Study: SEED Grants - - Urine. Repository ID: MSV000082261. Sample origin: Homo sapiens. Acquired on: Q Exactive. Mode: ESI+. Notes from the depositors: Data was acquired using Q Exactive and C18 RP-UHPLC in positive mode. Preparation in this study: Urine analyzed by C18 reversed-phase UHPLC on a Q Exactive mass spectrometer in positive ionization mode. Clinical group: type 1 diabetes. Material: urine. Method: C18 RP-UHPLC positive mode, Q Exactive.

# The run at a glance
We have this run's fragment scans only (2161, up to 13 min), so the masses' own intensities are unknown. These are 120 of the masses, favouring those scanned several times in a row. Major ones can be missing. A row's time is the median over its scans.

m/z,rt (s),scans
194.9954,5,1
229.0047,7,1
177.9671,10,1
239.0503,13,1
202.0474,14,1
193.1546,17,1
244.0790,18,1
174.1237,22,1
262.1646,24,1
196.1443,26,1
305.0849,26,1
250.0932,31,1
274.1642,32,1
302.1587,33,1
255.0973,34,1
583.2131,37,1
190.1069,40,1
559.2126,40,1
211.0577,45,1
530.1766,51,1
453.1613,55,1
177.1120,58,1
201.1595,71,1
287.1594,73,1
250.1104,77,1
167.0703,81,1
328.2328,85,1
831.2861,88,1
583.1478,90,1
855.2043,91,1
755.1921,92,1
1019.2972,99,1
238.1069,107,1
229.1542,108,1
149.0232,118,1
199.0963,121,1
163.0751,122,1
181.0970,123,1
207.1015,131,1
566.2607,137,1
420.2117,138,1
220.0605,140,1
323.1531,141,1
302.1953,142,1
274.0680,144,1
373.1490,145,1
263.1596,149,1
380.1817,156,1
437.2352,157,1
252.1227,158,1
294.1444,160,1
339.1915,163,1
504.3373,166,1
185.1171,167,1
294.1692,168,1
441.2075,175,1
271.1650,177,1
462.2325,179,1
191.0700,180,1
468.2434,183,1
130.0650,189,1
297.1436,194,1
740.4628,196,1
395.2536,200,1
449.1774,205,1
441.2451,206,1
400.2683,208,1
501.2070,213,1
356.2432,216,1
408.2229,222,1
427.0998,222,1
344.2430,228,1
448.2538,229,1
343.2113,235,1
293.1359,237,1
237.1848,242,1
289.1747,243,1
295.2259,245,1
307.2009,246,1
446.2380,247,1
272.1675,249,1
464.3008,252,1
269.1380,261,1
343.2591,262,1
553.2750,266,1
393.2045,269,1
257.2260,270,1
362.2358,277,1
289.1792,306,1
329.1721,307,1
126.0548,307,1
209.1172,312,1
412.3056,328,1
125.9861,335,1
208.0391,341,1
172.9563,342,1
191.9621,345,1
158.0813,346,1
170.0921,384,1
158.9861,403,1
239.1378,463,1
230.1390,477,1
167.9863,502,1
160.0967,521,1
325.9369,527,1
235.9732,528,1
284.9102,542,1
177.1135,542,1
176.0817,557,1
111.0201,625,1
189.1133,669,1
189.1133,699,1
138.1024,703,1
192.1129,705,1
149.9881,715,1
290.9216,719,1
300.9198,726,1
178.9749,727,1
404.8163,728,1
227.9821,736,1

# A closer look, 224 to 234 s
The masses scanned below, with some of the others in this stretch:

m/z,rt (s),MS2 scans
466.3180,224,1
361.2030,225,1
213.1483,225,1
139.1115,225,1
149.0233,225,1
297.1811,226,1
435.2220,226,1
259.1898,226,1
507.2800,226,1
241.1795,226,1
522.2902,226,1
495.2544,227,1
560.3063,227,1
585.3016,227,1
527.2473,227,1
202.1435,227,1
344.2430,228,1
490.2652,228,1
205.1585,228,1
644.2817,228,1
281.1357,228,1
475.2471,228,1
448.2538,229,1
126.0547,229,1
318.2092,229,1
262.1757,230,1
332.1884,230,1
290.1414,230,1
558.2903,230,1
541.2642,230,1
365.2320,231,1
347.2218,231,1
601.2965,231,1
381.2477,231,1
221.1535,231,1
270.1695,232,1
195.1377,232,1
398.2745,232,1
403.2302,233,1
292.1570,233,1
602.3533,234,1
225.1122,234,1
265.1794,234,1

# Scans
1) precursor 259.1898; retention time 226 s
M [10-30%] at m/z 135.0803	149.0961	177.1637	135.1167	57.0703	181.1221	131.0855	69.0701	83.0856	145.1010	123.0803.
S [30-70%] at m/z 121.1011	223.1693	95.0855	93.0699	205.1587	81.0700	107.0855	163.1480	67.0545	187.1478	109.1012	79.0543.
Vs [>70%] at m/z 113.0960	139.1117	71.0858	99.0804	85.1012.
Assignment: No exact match. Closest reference: FA 18:1;O2 ([M+H]+ 315.2530), shifted by -56.0626 (-C4H8). That gives C14H26O4 ([M+H]+). The link is tentative.
Annotated peaks: 223.1693 C14H23O2+ | 205.1587 C14H21O+ | 187.1478 C14H19+ | 163.1480 C12H19+ | 145.1010 C11H13+ | 135.1167 C10H15+ | 121.1011 C9H13+ | 113.0960 C7H13O+ | 109.1012 C8H13+ | 107.0855 C8H11+ | 99.0804 C6H11O+ | 95.0855 C7H11+ | 93.0699 C7H9+ | 85.1012 C6H13+ | 83.0856 C6H11+ | 81.0700 C6H9+ | 79.0543 C6H7+ | 71.0858 C5H11+ | 69.0701 C5H9+ | 67.0545 C5H7+ | 57.0703 C4H9+

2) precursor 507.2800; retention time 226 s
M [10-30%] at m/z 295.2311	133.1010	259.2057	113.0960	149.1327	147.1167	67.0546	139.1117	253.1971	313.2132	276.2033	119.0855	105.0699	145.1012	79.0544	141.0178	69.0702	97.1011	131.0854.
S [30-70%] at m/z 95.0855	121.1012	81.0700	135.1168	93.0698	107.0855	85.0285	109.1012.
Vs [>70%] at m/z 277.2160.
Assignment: C24H43O11+; most likely C24H42O11 as [M+H]+. No structure assigned. (p = 0.81).
Annotated peaks: 277.2160 C18H29O2+ | 259.2057 C18H27O+ | 149.1327 C11H17+ | 147.1167 C11H15+ | 145.1012 C11H13+ | 141.0178 C6H5O4+ | 139.1117 C9H15O+ | 135.1168 C10H15+ | 133.1010 C10H13+ | 131.0854 C10H11+ | 121.1012 C9H13+ | 119.0855 C9H11+ | 113.0960 C7H13O+ | 109.1012 C8H13+ | 107.0855 C8H11+ | 105.0699 C8H9+ | 97.1011 C7H13+ | 95.0855 C7H11+ | 93.0698 C7H9+ | 85.0285 C4H5O2+ | 81.0700 C6H9+ | 79.0544 C6H7+ | 69.0702 C5H9+ | 67.0546 C5H7+

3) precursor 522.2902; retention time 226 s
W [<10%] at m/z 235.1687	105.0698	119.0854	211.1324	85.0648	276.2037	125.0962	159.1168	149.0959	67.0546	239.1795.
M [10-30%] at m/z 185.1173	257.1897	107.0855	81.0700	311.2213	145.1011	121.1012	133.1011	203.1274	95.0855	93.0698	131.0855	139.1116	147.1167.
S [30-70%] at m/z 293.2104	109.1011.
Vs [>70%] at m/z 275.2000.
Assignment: C24H44NO11+; most likely C24H40O11 as [M+NH4]+. No structure assigned. (p = 0.97). Likely class: Fatty Acyls.
Annotated peaks: 311.2213 C18H31O4+ | 293.2104 C18H29O3+ | 275.2000 C18H27O2+ | 257.1897 C18H25O+ | 239.1795 C18H23+ | 235.1687 C15H23O2+ | 211.1324 C12H19O3+ | 203.1274 C10H19O4+ | 185.1173 C10H17O3+ | 159.1168 C12H15+ | 149.0959 C10H13O+ | 147.1167 C11H15+ | 145.1011 C11H13+ | 139.1116 C9H15O+ | 133.1011 C10H13+ | 131.0855 C10H11+ | 125.0962 C8H13O+ | 121.1012 C9H13+ | 119.0854 C9H11+ | 109.1011 C8H13+ | 107.0855 C8H11+ | 105.0698 C8H9+ | 95.0855 C7H11+ | 93.0698 C7H9+ | 85.0648 C5H9O+ | 81.0700 C6H9+ | 67.0546 C5H7+

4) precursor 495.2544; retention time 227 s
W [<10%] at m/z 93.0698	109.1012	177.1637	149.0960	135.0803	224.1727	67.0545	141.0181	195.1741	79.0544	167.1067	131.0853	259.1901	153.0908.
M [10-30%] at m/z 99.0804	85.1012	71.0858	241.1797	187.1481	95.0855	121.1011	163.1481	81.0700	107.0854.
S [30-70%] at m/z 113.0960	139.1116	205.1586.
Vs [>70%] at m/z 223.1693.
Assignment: By mass alone: 163.1481 C12H19+, 149.0960 C10H13O+, 139.1116 C9H15O+, 135.0803 C9H11O+, 121.1011 C9H13+, 113.0960 C7H13O+, 109.1012 C8H13+, 107.0854 C8H11+, 99.0804 C6H11O+, 95.0855 C7H11+, 93.0698 C7H9+, 85.1012 C6H13+, 81.0700 C6H9+, 79.0544 C6H7+, 71.0858 C5H11+, 67.0545 C5H7+. No confident formula. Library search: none.

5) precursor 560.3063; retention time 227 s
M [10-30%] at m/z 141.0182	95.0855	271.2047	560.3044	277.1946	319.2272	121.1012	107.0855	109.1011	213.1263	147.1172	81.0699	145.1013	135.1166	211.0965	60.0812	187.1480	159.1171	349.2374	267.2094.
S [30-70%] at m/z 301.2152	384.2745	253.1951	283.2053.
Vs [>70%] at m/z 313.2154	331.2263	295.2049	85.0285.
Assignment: Composition C27H46NO11+; not identified further. (p = 0.92).
Annotated peaks: 560.3044 C27H46NO11+ (precursor) | 384.2745 C21H38NO5+ | 349.2374 C21H33O4+ | 331.2263 C21H31O3+ | 319.2272 C20H31O3+ | 301.2152 C20H29O2+ | 295.2049 C21H27O+ | 283.2053 C20H27O+ | 277.1946 C21H25+ | 271.2047 C19H27O+ | 253.1951 C19H25+ | 211.0965 C11H15O4+ | 187.1480 C14H19+ | 159.1171 C12H15+ | 147.1172 C11H15+ | 145.1013 C11H13+ | 141.0182 C6H5O4+ | 135.1166 C10H15+ | 121.1012 C9H13+ | 109.1011 C8H13+ | 107.0855 C8H11+ | 95.0855 C7H11+ | 85.0285 C4H5O2+ | 81.0699 C6H9+

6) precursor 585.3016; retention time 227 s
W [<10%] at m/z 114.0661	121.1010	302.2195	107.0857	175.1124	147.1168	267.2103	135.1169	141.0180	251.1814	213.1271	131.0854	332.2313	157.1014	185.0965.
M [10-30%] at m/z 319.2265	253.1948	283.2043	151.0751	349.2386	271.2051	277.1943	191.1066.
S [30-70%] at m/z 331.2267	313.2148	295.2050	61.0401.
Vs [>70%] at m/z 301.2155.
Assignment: By mass alone: 147.1168 C11H15+, 135.1169 C10H15+, 121.1010 C9H13+, 114.0661 C4H8N3O+, 107.0857 C8H11+. No confident formula. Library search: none.

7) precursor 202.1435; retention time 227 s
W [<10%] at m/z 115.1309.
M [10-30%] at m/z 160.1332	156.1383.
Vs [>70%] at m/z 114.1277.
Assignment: Likely N-Acetylaminooctanoic acid, CCCCCCC(NC(C)=O)C(=O)O (C10H19NO3, [M+H]+). (p = 0.73).
Annotated peaks: 160.1332 C8H18NO2+ | 156.1383 C9H18NO+ | 114.1277 C7H16N+
Possible structures for C10H19NO3 [M+H]+ (probability): N-Acetylaminooctanoic acid, CCCCCCC(NC(C)=O)C(=O)O (0.73) | something else (0.27)

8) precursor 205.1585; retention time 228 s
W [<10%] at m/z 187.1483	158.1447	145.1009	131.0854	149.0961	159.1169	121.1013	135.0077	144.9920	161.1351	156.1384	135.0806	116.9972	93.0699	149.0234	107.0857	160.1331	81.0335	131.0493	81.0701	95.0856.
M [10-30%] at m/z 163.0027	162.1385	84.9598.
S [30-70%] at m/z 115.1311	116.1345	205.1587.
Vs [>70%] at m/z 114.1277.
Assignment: Best ion formula, uncertain: C14H21O+. Some main peaks are unassigned, so the spectrum may be mixed.

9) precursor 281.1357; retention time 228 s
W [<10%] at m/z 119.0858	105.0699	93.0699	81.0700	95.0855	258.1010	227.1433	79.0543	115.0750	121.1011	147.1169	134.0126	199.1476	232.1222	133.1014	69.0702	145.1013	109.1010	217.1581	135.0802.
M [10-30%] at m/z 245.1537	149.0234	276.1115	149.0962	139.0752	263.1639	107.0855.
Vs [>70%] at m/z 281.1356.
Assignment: Composition C13H22NaO5+; not identified further. This ion alone may not settle the call. (p = 0.98).
Annotated peaks: 281.1356 C13H22NaO5+ (precursor) | 149.0962 C10H13O+ | 147.1169 C11H15+ | 145.1013 C11H13+ | 139.0752 C8H11O2+ | 135.0802 C9H11O+ | 133.1014 C10H13+ | 121.1011 C9H13+ | 119.0858 C9H11+ | 115.0750 C6H11O2+ | 109.1010 C8H13+ | 107.0855 C8H11+ | 105.0699 C8H9+ | 95.0855 C7H11+ | 93.0699 C7H9+ | 81.0700 C6H9+ | 79.0543 C6H7+ | 69.0702 C5H9+

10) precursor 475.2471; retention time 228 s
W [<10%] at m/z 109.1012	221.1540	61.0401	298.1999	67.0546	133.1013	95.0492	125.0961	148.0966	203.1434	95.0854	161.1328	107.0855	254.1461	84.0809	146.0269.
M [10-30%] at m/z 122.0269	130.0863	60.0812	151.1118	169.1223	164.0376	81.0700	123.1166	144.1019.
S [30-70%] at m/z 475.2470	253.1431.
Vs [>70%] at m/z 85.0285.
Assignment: C22H39N2O7S+; most likely C22H38N2O7S as [M+H]+. No structure assigned. A better scan would help confirm this. (p = 0.73).
Annotated peaks: 475.2470 C22H39N2O7S+ (precursor) | 253.1431 C14H21O4+ | 221.1540 C14H21O2+ | 169.1223 C10H17O2+ | 164.0376 C5H10NO3S+ | 151.1118 C10H15O+ | 144.1019 C7H14NO2+ | 133.1013 C10H13+ | 130.0863 C6H12NO2+ | 123.1166 C9H15+ | 122.0269 C3H8NO2S+ | 109.1012 C8H13+ | 85.0285 C4H5O2+ | 81.0700 C6H9+ | 67.0546 C5H7+ | 60.0812 C3H10N+
Possible structures for C22H38N2O7S [M+H]+ (probability): CCCCCC=CC(CC(=O)OC(CC(=O)[O-])C[N+](C)(C)C)SCC(NC(C)=O)C(=O)O (in silico) (0.11) | something else (0.89)

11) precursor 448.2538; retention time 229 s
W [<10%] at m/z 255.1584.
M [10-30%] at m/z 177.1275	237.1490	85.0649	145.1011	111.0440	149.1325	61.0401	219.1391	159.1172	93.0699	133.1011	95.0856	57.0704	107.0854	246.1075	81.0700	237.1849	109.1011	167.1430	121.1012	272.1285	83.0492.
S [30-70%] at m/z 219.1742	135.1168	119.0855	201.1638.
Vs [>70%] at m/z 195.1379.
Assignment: Best ion formula, uncertain: C21H38NO9+. (p = 0.63).
Annotated peaks: 255.1584 C14H23O4+ | 237.1849 C15H25O2+ | 237.1490 C14H21O3+ | 219.1742 C15H23O+ | 201.1638 C15H21+ | 195.1379 C12H19O2+ | 177.1275 C12H17O+ | 167.1430 C11H19O+ | 159.1172 C12H15+ | 149.1325 C11H17+ | 145.1011 C11H13+ | 135.1168 C10H15+ | 133.1011 C10H13+ | 121.1012 C9H13+ | 119.0855 C9H11+ | 111.0440 C6H7O2+ | 109.1011 C8H13+ | 107.0854 C8H11+ | 95.0856 C7H11+ | 93.0699 C7H9+ | 85.0649 C5H9O+ | 83.0492 C5H7O+ | 81.0700 C6H9+ | 57.0704 C4H9+

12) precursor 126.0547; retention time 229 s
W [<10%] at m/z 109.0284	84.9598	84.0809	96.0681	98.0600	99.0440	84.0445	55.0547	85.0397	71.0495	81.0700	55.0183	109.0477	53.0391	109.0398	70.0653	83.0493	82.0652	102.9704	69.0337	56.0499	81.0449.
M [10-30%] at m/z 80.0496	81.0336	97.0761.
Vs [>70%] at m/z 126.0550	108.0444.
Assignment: Composition C6H8NO2+; not identified further. (p = 1.00).
Annotated peaks: 126.0550 C6H8NO2+ (precursor) | 109.0284 C6H5O2+ | 108.0444 C6H6NO+ | 99.0440 C5H7O2+ | 98.0600 C5H8NO+ | 84.0445 C4H6NO+ | 81.0336 C5H5O+ | 80.0496 C5H6N+ | 71.0495 C4H7O+ | 55.0547 C4H7+ | 55.0183 C3H3O+

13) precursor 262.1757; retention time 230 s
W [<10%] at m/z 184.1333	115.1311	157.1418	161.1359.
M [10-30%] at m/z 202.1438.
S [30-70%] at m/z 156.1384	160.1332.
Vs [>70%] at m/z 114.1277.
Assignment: By mass alone: 160.1332 C8H18NO2+, 156.1384 C9H18NO+, 114.1277 C7H16N+. Candidate ion formulas, none certain: C11H24N3O4+, score 0.46. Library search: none.

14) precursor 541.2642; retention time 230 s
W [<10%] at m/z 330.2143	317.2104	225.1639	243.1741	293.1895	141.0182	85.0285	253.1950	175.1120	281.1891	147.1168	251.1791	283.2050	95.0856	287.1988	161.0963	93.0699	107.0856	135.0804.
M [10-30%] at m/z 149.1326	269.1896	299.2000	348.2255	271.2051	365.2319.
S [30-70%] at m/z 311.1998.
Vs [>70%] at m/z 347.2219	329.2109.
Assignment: [M+H]+ of C27H40O11; a weak lead is CC12CCC(OC3OC(C(=O)O)C(O)C(O)C3O)CC1CCC1C2C(=O)CC2(C)C1CCC2(O)C(=O)CO or something close to it. (p = 0.52).
Annotated peaks: 365.2319 C21H33O5+ | 347.2219 C21H31O4+ | 329.2109 C21H29O3+ | 317.2104 C20H29O3+ | 311.1998 C21H27O2+ | 299.2000 C20H27O2+ | 293.1895 C21H25O+ | 283.2050 C20H27O+ | 281.1891 C20H25O+ | 271.2051 C19H27O+ | 269.1896 C19H25O+ | 253.1950 C19H25+ | 251.1791 C19H23+ | 243.1741 C17H23O+ | 225.1639 C17H21+ | 175.1120 C12H15O+ | 161.0963 C11H13O+ | 149.1326 C11H17+ | 147.1168 C11H15+ | 141.0182 C6H5O4+ | 135.0804 C9H11O+ | 107.0856 C8H11+ | 95.0856 C7H11+ | 93.0699 C7H9+ | 85.0285 C4H5O2+
Possible structures for C27H40O11 [M+H]+ (probability): CC12CCC(OC3OC(C(=O)O)C(O)C(O)C3O)CC1CCC1C2C(=O)CC2(C)C1CCC2(O)C(=O)CO (0.33) | CC12CCC(O)CC1CCC1C2C(=O)CC2(C)C1CCC2(O)C(=O)COC1OC(C(=O)O)C(O)C(O)C1O (0.23) | something else (0.44)

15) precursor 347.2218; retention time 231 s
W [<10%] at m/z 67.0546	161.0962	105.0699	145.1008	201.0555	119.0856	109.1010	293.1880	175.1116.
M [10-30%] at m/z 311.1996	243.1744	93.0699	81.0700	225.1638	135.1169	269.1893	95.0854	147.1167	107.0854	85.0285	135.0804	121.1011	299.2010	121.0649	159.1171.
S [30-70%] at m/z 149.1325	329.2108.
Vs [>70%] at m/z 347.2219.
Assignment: Composition C21H31O4+; not identified further. (p = 1.00).
Annotated peaks: 347.2219 C21H31O4+ (precursor) | 329.2108 C21H29O3+ | 311.1996 C21H27O2+ | 299.2010 C20H27O2+ | 269.1893 C19H25O+ | 243.1744 C17H23O+ | 225.1638 C17H21+ | 175.1116 C12H15O+ | 161.0962 C11H13O+ | 159.1171 C12H15+ | 149.1325 C11H17+ | 147.1167 C11H15+ | 145.1008 C11H13+ | 135.1169 C10H15+ | 135.0804 C9H11O+ | 121.1011 C9H13+ | 121.0649 C8H9O+ | 119.0856 C9H11+ | 109.1010 C8H13+ | 107.0854 C8H11+ | 105.0699 C8H9+ | 95.0854 C7H11+ | 93.0699 C7H9+ | 85.0285 C4H5O2+ | 81.0700 C6H9+ | 67.0546 C5H7+

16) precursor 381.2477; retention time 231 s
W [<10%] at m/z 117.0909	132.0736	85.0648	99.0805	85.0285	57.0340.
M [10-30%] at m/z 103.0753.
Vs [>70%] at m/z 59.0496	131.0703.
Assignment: C18H37O8+; most likely C18H36O8 as [M+H]+. No structure assigned. (p = 0.96). Likely class: Organooxygen compounds.
Annotated peaks: 131.0703 C6H11O3+ | 117.0909 C6H13O2+ | 103.0753 C5H11O2+ | 59.0496 C3H7O+
Possible structures for C18H36O8 [M+H]+ (probability): CC(O)COC(C)COC(C)COC(C)COC(C)COC(C)C(=O)O (in silico) (0.18) | CC(O)COC(C)COC(C)COC(C)C(=O)OC(C)COC(C)CO (0.05) | CC(O)COC(C)COC(C)COC(C)COC(C)COCCC(=O)O (0.03) | something else (0.74)

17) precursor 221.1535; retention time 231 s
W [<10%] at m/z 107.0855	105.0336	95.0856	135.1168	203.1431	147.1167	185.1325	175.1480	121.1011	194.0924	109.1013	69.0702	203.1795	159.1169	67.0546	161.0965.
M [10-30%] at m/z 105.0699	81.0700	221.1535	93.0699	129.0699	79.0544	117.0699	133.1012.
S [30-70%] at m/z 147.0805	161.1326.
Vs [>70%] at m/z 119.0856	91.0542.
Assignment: Composition C14H21O2+; not identified further. (p = 1.00).
Annotated peaks: 221.1535 C14H21O2+ (precursor) | 203.1431 C14H19O+ | 185.1325 C14H17+ | 175.1480 C13H19+ | 161.1326 C12H17+ | 159.1169 C12H15+ | 147.1167 C11H15+ | 147.0805 C10H11O+ | 135.1168 C10H15+ | 133.1012 C10H13+ | 121.1011 C9H13+ | 119.0856 C9H11+ | 117.0699 C9H9+ | 109.1013 C8H13+ | 107.0855 C8H11+ | 105.0699 C8H9+ | 105.0336 C7H5O+ | 95.0856 C7H11+ | 93.0699 C7H9+ | 91.0542 C7H7+ | 81.0700 C6H9+ | 79.0544 C6H7+ | 69.0702 C5H9+

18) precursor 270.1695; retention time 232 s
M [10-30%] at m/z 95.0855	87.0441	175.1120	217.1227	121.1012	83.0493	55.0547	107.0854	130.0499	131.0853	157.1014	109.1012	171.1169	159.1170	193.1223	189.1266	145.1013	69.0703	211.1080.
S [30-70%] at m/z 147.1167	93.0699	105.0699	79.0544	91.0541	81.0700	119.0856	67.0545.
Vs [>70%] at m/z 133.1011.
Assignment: Best ion formula, uncertain: C14H24NO4+. (p = 0.63).
Annotated peaks: 217.1227 C14H17O2+ | 193.1223 C12H17O2+ | 189.1266 C13H17O+ | 175.1120 C12H15O+ | 171.1169 C13H15+ | 159.1170 C12H15+ | 157.1014 C12H13+ | 147.1167 C11H15+ | 145.1013 C11H13+ | 133.1011 C10H13+ | 131.0853 C10H11+ | 121.1012 C9H13+ | 119.0856 C9H11+ | 109.1012 C8H13+ | 107.0854 C8H11+ | 105.0699 C8H9+ | 95.0855 C7H11+ | 93.0699 C7H9+ | 91.0541 C7H7+ | 87.0441 C4H7O2+ | 83.0493 C5H7O+ | 81.0700 C6H9+ | 79.0544 C6H7+ | 69.0703 C5H9+ | 67.0545 C5H7+ | 55.0547 C4H7+

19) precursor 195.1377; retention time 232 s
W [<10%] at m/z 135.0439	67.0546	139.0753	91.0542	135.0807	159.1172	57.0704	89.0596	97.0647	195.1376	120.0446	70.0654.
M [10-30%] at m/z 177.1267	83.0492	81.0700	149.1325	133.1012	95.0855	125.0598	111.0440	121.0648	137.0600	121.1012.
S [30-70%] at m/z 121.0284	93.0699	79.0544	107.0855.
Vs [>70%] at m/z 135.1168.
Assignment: Composition C12H19O2+; not identified further. Possibly formed in the source. (p = 1.00).
Annotated peaks: 195.1376 C12H19O2+ (precursor) | 177.1267 C12H17O+ | 159.1172 C12H15+ | 149.1325 C11H17+ | 139.0753 C8H11O2+ | 137.0600 C8H9O2+ | 135.1168 C10H15+ | 135.0807 C9H11O+ | 133.1012 C10H13+ | 125.0598 C7H9O2+ | 121.1012 C9H13+ | 121.0648 C8H9O+ | 111.0440 C6H7O2+ | 107.0855 C8H11+ | 97.0647 C6H9O+ | 95.0855 C7H11+ | 93.0699 C7H9+ | 91.0542 C7H7+ | 83.0492 C5H7O+ | 81.0700 C6H9+ | 79.0544 C6H7+ | 67.0546 C5H7+ | 57.0704 C4H9+

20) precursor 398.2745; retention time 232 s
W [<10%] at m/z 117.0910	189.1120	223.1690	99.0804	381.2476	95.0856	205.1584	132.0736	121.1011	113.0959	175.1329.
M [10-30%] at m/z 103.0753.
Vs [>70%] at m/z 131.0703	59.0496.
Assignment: Comes out with scan 16, and together they fit one molecule, C18H36O8, as [M+H]+ there and [M+NH4]+ here. That would make the ion C18H40NO8+.
Annotated peaks: 131.0703 C6H11O3+ | 117.0910 C6H13O2+ | 103.0753 C5H11O2+ | 59.0496 C3H7O+
Possible structures for C18H36O8 [M+NH4]+ (probability): CC(O)COC(C)COC(C)COC(C)COC(C)COC(C)C(=O)O (in silico) (0.20) | CC(O)COC(C)COC(C)COC(C)C(=O)OC(C)COC(C)CO (0.03) | something else (0.77)

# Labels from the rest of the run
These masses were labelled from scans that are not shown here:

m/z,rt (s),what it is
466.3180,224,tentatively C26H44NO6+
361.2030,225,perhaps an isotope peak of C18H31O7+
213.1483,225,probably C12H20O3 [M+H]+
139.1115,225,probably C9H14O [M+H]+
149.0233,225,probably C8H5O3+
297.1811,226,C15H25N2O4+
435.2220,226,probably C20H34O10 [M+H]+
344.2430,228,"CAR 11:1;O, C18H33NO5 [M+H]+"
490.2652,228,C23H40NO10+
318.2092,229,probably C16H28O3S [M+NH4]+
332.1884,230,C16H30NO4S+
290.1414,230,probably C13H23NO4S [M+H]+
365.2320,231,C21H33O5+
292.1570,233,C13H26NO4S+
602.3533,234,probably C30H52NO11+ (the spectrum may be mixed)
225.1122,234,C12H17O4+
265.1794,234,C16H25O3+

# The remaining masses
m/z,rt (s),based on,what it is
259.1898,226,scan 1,probably C14H26O4 [M+H]+
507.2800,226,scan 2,probably C24H42O11 [M+H]+
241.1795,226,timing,probably [M+H-H2O]+ of the molecule that gives 259.1898 (C14H26O4)
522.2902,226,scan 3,probably C24H40O11 [M+NH4]+
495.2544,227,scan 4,unknown
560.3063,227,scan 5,C27H46NO11+
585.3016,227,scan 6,unknown
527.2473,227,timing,probably [M+Na]+ of the molecule that gives 522.2902 (C24H40O11)
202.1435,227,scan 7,"likely N-Acetylaminooctanoic acid, C10H19NO3 [M+H]+"
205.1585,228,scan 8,tentatively C14H21O+ (the spectrum may be mixed)
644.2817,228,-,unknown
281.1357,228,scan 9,probably C13H22NaO5+
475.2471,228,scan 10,probably C22H38N2O7S [M+H]+
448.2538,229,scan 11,tentatively C21H38NO9+
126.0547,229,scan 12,C6H8NO2+
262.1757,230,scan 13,unknown
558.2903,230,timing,probably [M+NH4]+ of the molecule that gives 541.2642 (C27H40O11)
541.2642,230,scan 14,"tentatively CC12CCC(OC3OC(C(=O)O)C(O)C(O)C3O)CC1CCC1C2C(=O)CC2(C)C1CCC2(O)C(=O)CO or an isomer, C27H40O11 [M+H]+"
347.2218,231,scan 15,C21H31O4+
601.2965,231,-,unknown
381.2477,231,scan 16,probably C18H36O8 [M+H]+
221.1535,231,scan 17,C14H21O2+
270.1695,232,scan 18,tentatively C14H24NO4+
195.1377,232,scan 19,C12H19O2+
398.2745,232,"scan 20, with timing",probably [M+NH4]+ of the molecule that gives 381.2477 (C18H36O8)
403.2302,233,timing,probably [M+Na]+ of the molecule that gives 381.2477 (C18H36O8)

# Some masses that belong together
- At 226 s, 2 masses probably come from one molecule, C14H26O4: 259.1898 [M+H]+ and 241.1795 [M+H-H2O]+.
- At 226 s, 2 masses probably come from one molecule, C24H40O11: 522.2902 [M+NH4]+ and 527.2473 [M+Na]+.
- At 230 s, 2 masses probably come from one molecule, tentatively CC12CCC(OC3OC(C(=O)O)C(O)C(O)C3O)CC1CCC1C2C(=O)CC2(C)C1CCC2(O)C(=O)CO or an isomer (C27H40O11): 541.2642 [M+H]+ and 558.2903 [M+NH4]+.
- At 231 s, 3 masses probably come from one molecule, C18H36O8: 381.2477 [M+H]+, 403.2302 [M+Na]+ and 398.2745 [M+NH4]+.